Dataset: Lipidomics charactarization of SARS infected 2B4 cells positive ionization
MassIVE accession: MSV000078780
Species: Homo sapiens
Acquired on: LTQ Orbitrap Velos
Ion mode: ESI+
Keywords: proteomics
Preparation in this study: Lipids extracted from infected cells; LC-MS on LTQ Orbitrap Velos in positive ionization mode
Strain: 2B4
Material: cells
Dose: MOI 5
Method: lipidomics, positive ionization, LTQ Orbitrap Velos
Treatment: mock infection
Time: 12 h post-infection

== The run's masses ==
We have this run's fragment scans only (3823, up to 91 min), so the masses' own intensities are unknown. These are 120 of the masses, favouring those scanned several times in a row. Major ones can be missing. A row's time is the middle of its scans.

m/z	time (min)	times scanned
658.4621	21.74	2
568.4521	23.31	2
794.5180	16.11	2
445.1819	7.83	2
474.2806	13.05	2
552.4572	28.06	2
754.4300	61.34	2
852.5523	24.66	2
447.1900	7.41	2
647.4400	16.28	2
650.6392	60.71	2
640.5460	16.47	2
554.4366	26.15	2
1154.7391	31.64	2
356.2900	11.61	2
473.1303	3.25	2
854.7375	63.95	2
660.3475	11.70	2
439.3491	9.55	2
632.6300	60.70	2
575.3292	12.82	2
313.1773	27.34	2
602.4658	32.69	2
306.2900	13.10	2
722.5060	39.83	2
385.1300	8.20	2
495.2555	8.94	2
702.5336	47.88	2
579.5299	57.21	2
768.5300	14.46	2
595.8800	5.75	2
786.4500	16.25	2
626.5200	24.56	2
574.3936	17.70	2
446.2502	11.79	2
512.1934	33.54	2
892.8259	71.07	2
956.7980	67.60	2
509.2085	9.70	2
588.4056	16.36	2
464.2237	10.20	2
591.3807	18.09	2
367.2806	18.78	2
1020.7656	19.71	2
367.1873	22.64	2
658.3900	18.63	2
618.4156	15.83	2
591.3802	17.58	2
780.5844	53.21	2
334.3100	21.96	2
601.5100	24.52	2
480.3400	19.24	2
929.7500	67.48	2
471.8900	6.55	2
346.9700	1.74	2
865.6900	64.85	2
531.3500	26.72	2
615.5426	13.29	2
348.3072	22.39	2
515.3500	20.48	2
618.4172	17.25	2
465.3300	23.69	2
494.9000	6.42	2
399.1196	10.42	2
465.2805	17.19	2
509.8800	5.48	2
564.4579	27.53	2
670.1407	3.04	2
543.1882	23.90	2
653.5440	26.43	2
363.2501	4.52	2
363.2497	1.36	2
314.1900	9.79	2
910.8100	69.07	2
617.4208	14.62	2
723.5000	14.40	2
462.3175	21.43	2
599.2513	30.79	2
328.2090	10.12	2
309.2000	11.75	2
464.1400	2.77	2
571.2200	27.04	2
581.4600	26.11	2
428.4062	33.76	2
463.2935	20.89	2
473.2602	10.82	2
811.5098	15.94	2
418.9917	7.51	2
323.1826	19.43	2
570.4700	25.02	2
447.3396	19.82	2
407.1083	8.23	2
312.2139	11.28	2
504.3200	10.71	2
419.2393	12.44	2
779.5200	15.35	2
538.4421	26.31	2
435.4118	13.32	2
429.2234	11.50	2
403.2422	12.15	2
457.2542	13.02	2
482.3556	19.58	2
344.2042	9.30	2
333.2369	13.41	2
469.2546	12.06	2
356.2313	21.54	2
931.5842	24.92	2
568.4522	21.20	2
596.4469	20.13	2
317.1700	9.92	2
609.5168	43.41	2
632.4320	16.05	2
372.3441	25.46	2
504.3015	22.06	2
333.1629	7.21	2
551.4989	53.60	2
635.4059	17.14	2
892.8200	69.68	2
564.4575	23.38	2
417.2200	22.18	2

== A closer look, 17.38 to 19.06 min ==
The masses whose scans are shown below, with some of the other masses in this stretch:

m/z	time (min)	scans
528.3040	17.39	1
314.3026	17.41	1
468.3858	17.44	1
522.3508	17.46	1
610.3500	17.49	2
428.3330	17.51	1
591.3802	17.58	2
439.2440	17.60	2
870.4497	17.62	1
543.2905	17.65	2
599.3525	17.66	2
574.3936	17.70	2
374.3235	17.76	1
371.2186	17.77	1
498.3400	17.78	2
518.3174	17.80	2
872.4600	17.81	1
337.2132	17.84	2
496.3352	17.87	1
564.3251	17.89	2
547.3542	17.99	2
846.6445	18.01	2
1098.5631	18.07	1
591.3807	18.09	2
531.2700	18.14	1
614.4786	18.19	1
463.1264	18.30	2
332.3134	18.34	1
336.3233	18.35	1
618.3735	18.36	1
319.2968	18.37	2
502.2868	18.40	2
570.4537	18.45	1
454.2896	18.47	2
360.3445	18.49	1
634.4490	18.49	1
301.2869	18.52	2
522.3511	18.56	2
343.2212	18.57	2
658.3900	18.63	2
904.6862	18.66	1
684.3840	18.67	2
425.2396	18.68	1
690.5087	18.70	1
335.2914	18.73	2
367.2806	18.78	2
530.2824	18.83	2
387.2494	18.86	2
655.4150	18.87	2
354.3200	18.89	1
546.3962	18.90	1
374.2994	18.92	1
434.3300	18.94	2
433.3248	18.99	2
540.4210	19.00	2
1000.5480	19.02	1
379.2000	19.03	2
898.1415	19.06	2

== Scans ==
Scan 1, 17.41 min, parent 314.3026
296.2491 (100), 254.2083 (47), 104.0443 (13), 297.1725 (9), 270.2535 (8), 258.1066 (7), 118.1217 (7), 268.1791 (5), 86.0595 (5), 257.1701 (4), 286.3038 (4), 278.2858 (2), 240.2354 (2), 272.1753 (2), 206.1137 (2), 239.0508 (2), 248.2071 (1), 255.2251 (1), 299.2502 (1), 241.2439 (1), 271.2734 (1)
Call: Ion formula probably C19H40NO2+.

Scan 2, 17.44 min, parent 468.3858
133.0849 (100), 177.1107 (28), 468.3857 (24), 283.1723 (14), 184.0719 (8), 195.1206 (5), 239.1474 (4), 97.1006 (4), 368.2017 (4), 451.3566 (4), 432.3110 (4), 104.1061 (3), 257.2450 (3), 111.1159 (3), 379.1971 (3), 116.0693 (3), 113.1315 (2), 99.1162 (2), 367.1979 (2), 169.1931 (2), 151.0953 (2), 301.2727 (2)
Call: Likely formula C24H50O7 ([M+NH4]+, ion C24H54NO7+). Confidence 0.98.
Fragment ions:
- 468.3857 C24H54NO7+ precursor
- 283.1723 C12H27O7+
- 239.1474 C10H23O6+
- 195.1206 C8H19O5+
- 97.1006 C7H13+
Possible structures for C24H50O7 [M+NH4]+ (probability):
- Hexaethylene glycol monododecyl ether, CCCCCCCCCCCCOCCOCCOCCOCCOCCOCCO 55%
- not listed 45%

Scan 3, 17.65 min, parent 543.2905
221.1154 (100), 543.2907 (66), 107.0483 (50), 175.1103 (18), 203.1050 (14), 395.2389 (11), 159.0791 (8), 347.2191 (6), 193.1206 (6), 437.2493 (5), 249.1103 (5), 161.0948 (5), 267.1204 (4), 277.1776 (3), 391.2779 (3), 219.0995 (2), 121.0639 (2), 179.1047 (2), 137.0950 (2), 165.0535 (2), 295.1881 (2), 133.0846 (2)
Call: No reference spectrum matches. Formula candidates: C31H43O8+ 0.85. Under C31H43O8+: peaks explained: 437.2493 C24H37O7+, 395.2389 C22H35O6+, 347.2191 C21H31O4+, 267.1204 C14H19O5+, 249.1103 C14H17O4+, 221.1154 C13H17O3+, 203.1050 C13H15O2+, 193.1206 C12H17O2+, 175.1103 C12H15O+, 161.0948 C11H13O+, 159.0791 C11H11O+, 107.0483 C7H7O+.

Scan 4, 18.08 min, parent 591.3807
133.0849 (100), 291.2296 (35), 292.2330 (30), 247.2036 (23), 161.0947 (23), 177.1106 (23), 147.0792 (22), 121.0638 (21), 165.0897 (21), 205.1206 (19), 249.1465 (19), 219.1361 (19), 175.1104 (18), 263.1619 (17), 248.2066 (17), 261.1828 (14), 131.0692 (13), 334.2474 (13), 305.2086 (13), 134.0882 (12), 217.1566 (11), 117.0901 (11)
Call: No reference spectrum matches. Formula candidates: C29H55N2O10+ 0.38. Low-mass fragments fit 133.0849 C6H13O3+, 131.0692 C6H11O3+, 121.0638 C8H9O+, 117.0901 C6H13O2+. Often a marker: 133.0849 (polyethylene glycol unit); isomers are possible.

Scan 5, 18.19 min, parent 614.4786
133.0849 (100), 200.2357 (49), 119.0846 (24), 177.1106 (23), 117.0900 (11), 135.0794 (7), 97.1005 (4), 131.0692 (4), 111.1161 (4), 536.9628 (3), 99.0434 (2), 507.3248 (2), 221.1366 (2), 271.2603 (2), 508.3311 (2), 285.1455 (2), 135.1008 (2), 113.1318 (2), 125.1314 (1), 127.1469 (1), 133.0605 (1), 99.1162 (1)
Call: Ion formula C31H68NO10+; adduct and structure open. Confidence 0.90. Class: Organooxygen compounds.
Fragment ions:
- 200.2357 C13H30N+
- 177.1106 C8H17O4+
- 135.0794 C9H11O+
- 133.0849 C6H13O3+
- 119.0846 C9H11+
- 117.0900 C6H13O2+
- 97.1005 C7H13+

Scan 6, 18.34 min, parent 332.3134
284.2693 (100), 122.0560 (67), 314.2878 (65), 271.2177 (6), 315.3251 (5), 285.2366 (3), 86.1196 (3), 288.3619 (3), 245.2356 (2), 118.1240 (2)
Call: Ion formula probably C19H42NO3+. A better scan would help confirm this.

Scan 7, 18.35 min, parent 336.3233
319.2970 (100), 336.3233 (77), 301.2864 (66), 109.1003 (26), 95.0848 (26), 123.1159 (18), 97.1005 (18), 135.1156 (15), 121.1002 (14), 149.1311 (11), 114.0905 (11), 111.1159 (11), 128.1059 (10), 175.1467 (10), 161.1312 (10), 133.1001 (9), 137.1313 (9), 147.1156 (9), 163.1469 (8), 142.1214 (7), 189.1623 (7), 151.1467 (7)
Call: Ion formula C22H42NO+; adduct and structure open. Confidence 0.99.
Fragment ions:
- 336.3233 C22H42NO+ precursor
- 319.2970 C22H39O+ (NH3 lost)
- 301.2864 C22H37+ (H2O + NH3 lost)
- 175.1467 C13H19+
- 163.1469 C12H19+
- 161.1312 C12H17+
- 151.1467 C11H19+
- 149.1311 C11H17+
- 147.1156 C11H15+
- 142.1214 C8H16NO+
- 137.1313 C10H17+
- 135.1156 C10H15+
- 133.1001 C10H13+
- 128.1059 C7H14NO+
- 123.1159 C9H15+
- 121.1002 C9H13+
- 114.0905 C6H12NO+
- 111.1159 C8H15+
- 109.1003 C8H13+
- 97.1005 C7H13+
- 95.0848 C7H11+

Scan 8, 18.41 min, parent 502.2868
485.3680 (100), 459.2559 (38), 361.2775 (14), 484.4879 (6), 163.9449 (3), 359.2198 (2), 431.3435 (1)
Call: Ion formula probably C23H46NNaO7P+. A better scan would help confirm this. Some main peaks are unassigned, so the spectrum may be mixed.

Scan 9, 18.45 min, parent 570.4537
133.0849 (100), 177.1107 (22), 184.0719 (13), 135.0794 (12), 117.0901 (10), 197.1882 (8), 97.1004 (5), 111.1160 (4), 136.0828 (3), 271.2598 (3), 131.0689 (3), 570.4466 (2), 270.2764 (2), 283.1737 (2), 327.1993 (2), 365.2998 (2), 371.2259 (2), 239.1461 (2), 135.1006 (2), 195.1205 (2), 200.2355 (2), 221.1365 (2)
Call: Likely formula C29H60O9 ([M+NH4]+, ion C29H64NO9+). Confidence 0.97.
Fragment ions:
- 570.4466 C29H64NO9+ precursor
- 197.1882 C13H25O+
- 177.1107 C8H17O4+
- 135.0794 C9H11O+
- 133.0849 C6H13O3+
- 117.0901 C6H13O2+
- 111.1160 C8H15+
- 97.1004 C7H13+
Possible structures for C29H60O9 [M+NH4]+ (probability):
- CCCCCCCCCCCCCOCCOCCOCCOCCOCCOCCOCCOCCO 44%
- CC(C)CCCCCCCCCCOCCOCCOCCOCCOCCOCCOCCOCCO 5%
- not listed 51%

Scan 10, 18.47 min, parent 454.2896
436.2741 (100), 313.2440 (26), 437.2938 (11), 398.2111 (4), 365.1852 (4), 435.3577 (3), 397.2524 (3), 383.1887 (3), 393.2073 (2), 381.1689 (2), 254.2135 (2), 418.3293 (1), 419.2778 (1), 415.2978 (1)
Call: Ion formula C21H45NO7P+; adduct and structure open. A better scan would help confirm this.

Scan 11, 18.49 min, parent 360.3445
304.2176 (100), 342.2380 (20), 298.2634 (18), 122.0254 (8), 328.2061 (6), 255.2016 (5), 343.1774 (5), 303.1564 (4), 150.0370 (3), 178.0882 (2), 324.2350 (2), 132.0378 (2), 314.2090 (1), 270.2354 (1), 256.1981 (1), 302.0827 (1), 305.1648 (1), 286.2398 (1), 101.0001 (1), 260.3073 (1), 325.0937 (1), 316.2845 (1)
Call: Ion formula probably C21H46NO3+. Some main peaks are unassigned, so the spectrum may be mixed.

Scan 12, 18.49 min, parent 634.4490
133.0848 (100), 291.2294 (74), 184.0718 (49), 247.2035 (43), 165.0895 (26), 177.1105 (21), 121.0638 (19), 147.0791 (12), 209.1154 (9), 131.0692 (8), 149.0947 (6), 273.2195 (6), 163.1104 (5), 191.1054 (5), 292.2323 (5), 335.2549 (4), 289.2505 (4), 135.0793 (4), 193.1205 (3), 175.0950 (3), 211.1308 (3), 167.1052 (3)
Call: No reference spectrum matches. No confident formula. Low-mass fragments fit 163.1104 C11H15O+, 133.0848 C6H13O3+, 131.0692 C6H11O3+, 121.0638 C8H9O+. Often a marker: 133.0848 (polyethylene glycol unit); isomers are possible.

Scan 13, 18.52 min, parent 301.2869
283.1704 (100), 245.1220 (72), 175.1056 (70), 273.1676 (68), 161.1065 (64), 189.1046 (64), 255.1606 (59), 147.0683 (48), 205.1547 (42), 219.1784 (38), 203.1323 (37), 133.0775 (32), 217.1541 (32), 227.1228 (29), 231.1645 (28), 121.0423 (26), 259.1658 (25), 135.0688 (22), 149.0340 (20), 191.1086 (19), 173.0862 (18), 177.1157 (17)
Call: Ion formula C22H37+; adduct and structure open. A better scan would help confirm this. Some main peaks are unassigned, so the spectrum may be mixed.

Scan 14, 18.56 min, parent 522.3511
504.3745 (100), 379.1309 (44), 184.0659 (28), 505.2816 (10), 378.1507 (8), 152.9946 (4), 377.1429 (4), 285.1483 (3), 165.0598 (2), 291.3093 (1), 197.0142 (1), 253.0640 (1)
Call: Ion formula probably C26H53NO7P+. Some main peaks are unassigned, so the spectrum may be mixed.

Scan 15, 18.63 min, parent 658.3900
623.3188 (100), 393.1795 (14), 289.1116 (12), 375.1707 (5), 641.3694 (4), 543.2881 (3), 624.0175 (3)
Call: Ion formula C37H56NO9+; adduct and structure open. A better scan would help confirm this. Some main peaks are unassigned, so the spectrum may be mixed.

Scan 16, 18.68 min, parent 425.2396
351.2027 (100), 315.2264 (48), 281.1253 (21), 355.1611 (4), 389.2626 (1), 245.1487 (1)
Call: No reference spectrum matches. Formula candidates: C25H33N2O4+ 0.81; C21H39NaO5P+ 0.11. Top candidate: [M+H]+ of C25H32N2O4. Under C25H33N2O4+: peaks explained: 355.1611 C20H23N2O4+, 351.2027 C22H27N2O2+, 281.1253 C17H17N2O2+.

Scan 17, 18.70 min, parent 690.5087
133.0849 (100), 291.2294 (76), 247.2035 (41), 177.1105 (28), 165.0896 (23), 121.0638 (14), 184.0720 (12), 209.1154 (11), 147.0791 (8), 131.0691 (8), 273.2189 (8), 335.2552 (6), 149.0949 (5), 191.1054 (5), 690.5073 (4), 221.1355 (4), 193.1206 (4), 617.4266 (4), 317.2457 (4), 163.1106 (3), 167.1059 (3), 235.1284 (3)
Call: Likely formula C37H68O10 ([M+NH4]+, ion C37H72NO10+). Confidence 0.98. Class: Phenol ethers.
Fragment ions:
- 690.5073 C37H72NO10+ precursor
- 335.2552 C21H35O3+
- 291.2294 C19H31O2+
- 273.2189 C19H29O+
- 247.2035 C17H27O+
- 209.1154 C12H17O3+
- 191.1054 C12H15O2+
- 165.0896 C10H13O2+
- 149.0949 C10H13O+
- 147.0791 C10H11O+
- 131.0691 C6H11O3+
- 121.0638 C8H9O+
Possible structures for C37H68O10 [M+NH4]+ (probability):
- CCCCCCCCCc1ccc(OCCOCCOCCOCCOCCOCCOCCOCCOCCOCCCC)cc1 13%
- CCCCCCCCCc1ccc(OCCOCCOCCOCCOCCOCCOCCOCCOCCOC(C)(C)C)cc1 (in silico) 7%
- not listed 80%

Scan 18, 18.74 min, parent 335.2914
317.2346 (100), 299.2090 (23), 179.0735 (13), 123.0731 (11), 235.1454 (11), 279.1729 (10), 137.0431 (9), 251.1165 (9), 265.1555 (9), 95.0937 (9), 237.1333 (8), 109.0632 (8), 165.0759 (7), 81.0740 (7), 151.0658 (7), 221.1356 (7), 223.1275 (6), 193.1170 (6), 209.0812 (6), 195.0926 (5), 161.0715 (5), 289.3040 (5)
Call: Ion formula C22H39O2+; adduct and structure open. A better scan would help confirm this. Some main peaks are unassigned, so the spectrum may be mixed.

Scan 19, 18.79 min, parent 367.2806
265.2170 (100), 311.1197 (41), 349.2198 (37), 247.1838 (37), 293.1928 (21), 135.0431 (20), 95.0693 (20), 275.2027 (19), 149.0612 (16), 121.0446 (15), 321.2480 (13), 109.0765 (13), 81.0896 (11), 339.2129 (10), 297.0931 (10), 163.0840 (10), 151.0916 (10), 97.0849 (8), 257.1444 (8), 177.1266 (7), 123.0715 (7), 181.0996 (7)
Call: Ion formula probably C22H39O4+. A better scan would help confirm this.

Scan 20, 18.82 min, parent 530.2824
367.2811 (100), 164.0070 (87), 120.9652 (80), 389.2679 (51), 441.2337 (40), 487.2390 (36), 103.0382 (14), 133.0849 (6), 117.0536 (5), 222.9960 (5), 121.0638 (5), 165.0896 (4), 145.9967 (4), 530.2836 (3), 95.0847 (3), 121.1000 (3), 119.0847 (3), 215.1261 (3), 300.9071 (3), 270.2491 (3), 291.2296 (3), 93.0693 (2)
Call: Likely formula C24H46NO8P ([M+Na]+, ion C24H46NNaO8P+). Confidence 0.96. Class: Glycerophospholipids.
Fragment ions:
- 530.2836 C24H46NNaO8P+ precursor
- 487.2390 C22H41NaO8P+ (C2H5N lost)
- 441.2337 C21H39NaO6P+ (C3H7NO2 lost)
- 367.2811 C22H39O4+
- 222.9960 C4H9NaO7P+
- 165.0896 C10H13O2+
- 164.0070 C2H8NNaO4P+
- 145.9967 C2H6NNaO3P+
- 133.0849 C6H13O3+
- 121.0638 C8H9O+
- 117.0536 C5H9O3+
- 103.0382 C4H7O3+
Possible structures for C24H46NO8P [M+Na]+ (probability):
- CCCCCCCCC=CCCCCCCCC(=O)OCC(COP(=O)(O)OCCN)OC=O (in silico) 7%
- CCCCCCCCC=CCCCCCCCC(=O)OC(COC=O)COP(=O)(O)OCCN (in silico) 5%
- not listed 88%

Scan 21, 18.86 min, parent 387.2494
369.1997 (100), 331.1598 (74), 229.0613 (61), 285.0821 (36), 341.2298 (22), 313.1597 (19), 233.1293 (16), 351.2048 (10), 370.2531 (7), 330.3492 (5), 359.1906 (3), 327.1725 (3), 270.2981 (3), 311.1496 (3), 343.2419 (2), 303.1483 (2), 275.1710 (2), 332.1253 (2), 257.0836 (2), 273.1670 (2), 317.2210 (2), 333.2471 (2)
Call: Ion formula probably C22H36NaO4+. A better scan would help confirm this. Some main peaks are unassigned, so the spectrum may be mixed.

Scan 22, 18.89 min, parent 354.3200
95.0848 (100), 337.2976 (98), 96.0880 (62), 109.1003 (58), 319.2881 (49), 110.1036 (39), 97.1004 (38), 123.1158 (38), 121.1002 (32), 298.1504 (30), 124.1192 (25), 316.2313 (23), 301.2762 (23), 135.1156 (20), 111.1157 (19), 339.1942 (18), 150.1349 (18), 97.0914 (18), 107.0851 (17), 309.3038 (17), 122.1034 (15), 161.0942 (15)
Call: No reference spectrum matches. No confident formula. Low-mass fragments fit 135.1156 C10H15+, 123.1158 C9H15+, 121.1002 C9H13+, 111.1157 C8H15+, 109.1003 C8H13+, 107.0851 C8H11+, 97.1004 C7H13+, 95.0848 C7H11+.

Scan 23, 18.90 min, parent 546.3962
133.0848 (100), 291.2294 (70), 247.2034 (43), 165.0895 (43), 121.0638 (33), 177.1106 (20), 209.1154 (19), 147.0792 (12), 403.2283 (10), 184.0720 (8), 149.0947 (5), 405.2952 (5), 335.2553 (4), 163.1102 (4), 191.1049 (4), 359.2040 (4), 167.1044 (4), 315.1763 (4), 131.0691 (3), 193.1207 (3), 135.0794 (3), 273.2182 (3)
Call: Tentatively CCCCCCCCCc1ccc(OCCOCCOCCOCCOCCOCCOCCO)cc1 or a related isomer (C29H52O8, [M+NH4]+). Confidence 0.51.
Fragment ions:
- 403.2283 C20H35O8+
- 291.2294 C19H31O2+
- 247.2034 C17H27O+
- 209.1154 C12H17O3+
- 191.1049 C12H15O2+
- 165.0895 C10H13O2+
- 163.1102 C11H15O+
- 149.0947 C10H13O+
- 147.0792 C10H11O+
- 121.0638 C8H9O+
Possible structures for C29H52O8 [M+NH4]+ (probability):
- CCCCCCCCCc1ccc(OCCOCCOCCOCCOCCOCCOCCO)cc1 11%
- CCCCCCC(C)(C)c1ccc(OCCOCCOCCOCCOCCOCCOCCO)cc1 11%
- not listed 78%

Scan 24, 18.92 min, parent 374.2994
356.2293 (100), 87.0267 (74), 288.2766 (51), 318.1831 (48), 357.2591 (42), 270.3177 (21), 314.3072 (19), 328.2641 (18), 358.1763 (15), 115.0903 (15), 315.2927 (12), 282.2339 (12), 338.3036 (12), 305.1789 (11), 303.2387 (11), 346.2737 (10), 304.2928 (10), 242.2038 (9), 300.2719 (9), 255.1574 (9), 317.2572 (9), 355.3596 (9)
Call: Ion formula probably C22H41NNaO2+. This ion alone may not settle the call.

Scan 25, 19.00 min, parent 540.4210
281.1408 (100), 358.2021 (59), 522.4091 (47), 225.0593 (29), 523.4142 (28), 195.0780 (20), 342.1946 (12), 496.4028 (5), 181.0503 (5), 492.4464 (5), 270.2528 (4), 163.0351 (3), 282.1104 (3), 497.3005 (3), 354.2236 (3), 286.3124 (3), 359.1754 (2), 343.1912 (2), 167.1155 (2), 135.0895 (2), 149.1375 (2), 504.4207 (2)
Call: Ion formula probably C31H58NO6+.

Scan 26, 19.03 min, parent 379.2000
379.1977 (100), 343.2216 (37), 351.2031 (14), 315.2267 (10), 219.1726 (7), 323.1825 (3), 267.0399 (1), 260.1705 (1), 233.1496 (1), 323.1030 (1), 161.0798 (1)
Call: Ion formula probably C20H33ClNaO3+. Confidence 0.57.
Fragment ions:
- 379.1977 C20H33ClNaO3+ precursor
- 351.2031 C19H33ClNaO2+ (CO lost)
- 343.2216 C20H32NaO3+ (HCl lost)
- 315.2267 C19H32NaO2+ (CHClO lost)
- 219.1726 C15H23O+

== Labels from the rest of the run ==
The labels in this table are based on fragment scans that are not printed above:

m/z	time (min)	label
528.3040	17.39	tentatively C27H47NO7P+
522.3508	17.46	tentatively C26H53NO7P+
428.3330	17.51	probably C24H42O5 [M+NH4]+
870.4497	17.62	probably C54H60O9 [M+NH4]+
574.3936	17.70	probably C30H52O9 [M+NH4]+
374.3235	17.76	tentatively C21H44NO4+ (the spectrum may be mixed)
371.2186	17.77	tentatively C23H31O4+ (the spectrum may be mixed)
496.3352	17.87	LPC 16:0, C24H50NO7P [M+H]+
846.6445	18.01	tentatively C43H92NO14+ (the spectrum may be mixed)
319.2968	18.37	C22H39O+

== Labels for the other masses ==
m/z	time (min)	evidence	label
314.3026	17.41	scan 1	tentatively C19H40NO2+
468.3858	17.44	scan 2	probably C24H50O7 [M+NH4]+
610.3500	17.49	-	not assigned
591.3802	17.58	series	probably an ethoxylated polymer, in a series 44.026 Da apart in neutral mass
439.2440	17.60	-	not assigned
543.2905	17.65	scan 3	not assigned
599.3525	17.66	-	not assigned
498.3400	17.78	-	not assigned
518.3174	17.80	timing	probably [M+Na]+ of the molecule that gives 496.3352 (LPC 16:0)
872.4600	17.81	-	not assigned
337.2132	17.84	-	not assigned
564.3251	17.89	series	probably an ethoxylated polymer, in a series 44.026 Da apart in neutral mass
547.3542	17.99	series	probably an ethoxylated polymer, in a series 44.026 Da apart in neutral mass
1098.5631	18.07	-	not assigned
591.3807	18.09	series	probably an ethoxylated polymer, in a series 44.026 Da apart in neutral mass
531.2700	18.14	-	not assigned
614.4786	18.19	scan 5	C31H68NO10+
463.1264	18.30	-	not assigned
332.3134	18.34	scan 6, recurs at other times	tentatively C19H42NO3+ (perhaps background, or a peak's tail)
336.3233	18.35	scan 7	C22H42NO+
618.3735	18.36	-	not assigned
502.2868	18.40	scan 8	tentatively C23H46NNaO7P+ (the spectrum may be mixed)
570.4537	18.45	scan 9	probably C29H60O9 [M+NH4]+
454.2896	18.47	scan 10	probably C21H45NO7P+
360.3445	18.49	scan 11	tentatively C21H46NO3+ (the spectrum may be mixed)
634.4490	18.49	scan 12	not assigned
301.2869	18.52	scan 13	probably C22H37+ (the spectrum may be mixed)
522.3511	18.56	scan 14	tentatively C26H53NO7P+ (the spectrum may be mixed)
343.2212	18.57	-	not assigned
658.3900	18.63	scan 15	probably C37H56NO9+ (the spectrum may be mixed)
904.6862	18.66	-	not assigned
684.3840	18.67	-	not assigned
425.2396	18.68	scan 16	not assigned
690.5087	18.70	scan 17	probably C37H68O10 [M+NH4]+
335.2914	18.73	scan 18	probably C22H39O2+ (the spectrum may be mixed)
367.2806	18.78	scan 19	tentatively C22H39O4+
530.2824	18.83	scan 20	probably C24H46NO8P [M+Na]+
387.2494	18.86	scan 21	tentatively C22H36NaO4+ (the spectrum may be mixed)
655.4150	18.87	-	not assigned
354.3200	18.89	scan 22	not assigned
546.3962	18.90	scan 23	tentatively CCCCCCCCCc1ccc(OCCOCCOCCOCCOCCOCCOCCO)cc1 or an isomer, C29H52O8 [M+NH4]+, usually a lab contaminant
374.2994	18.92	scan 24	tentatively C22H41NNaO2+
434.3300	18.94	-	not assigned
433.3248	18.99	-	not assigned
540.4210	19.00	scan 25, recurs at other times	tentatively C31H58NO6+ (perhaps background, or a peak's tail)
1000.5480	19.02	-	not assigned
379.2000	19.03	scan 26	tentatively C20H33ClNaO3+
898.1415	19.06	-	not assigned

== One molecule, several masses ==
- At 17.87 min, 2 masses probably come from one molecule, LPC 16:0 (C24H50NO7P): 496.3352 [M+H]+ and 518.3174 [M+Na]+.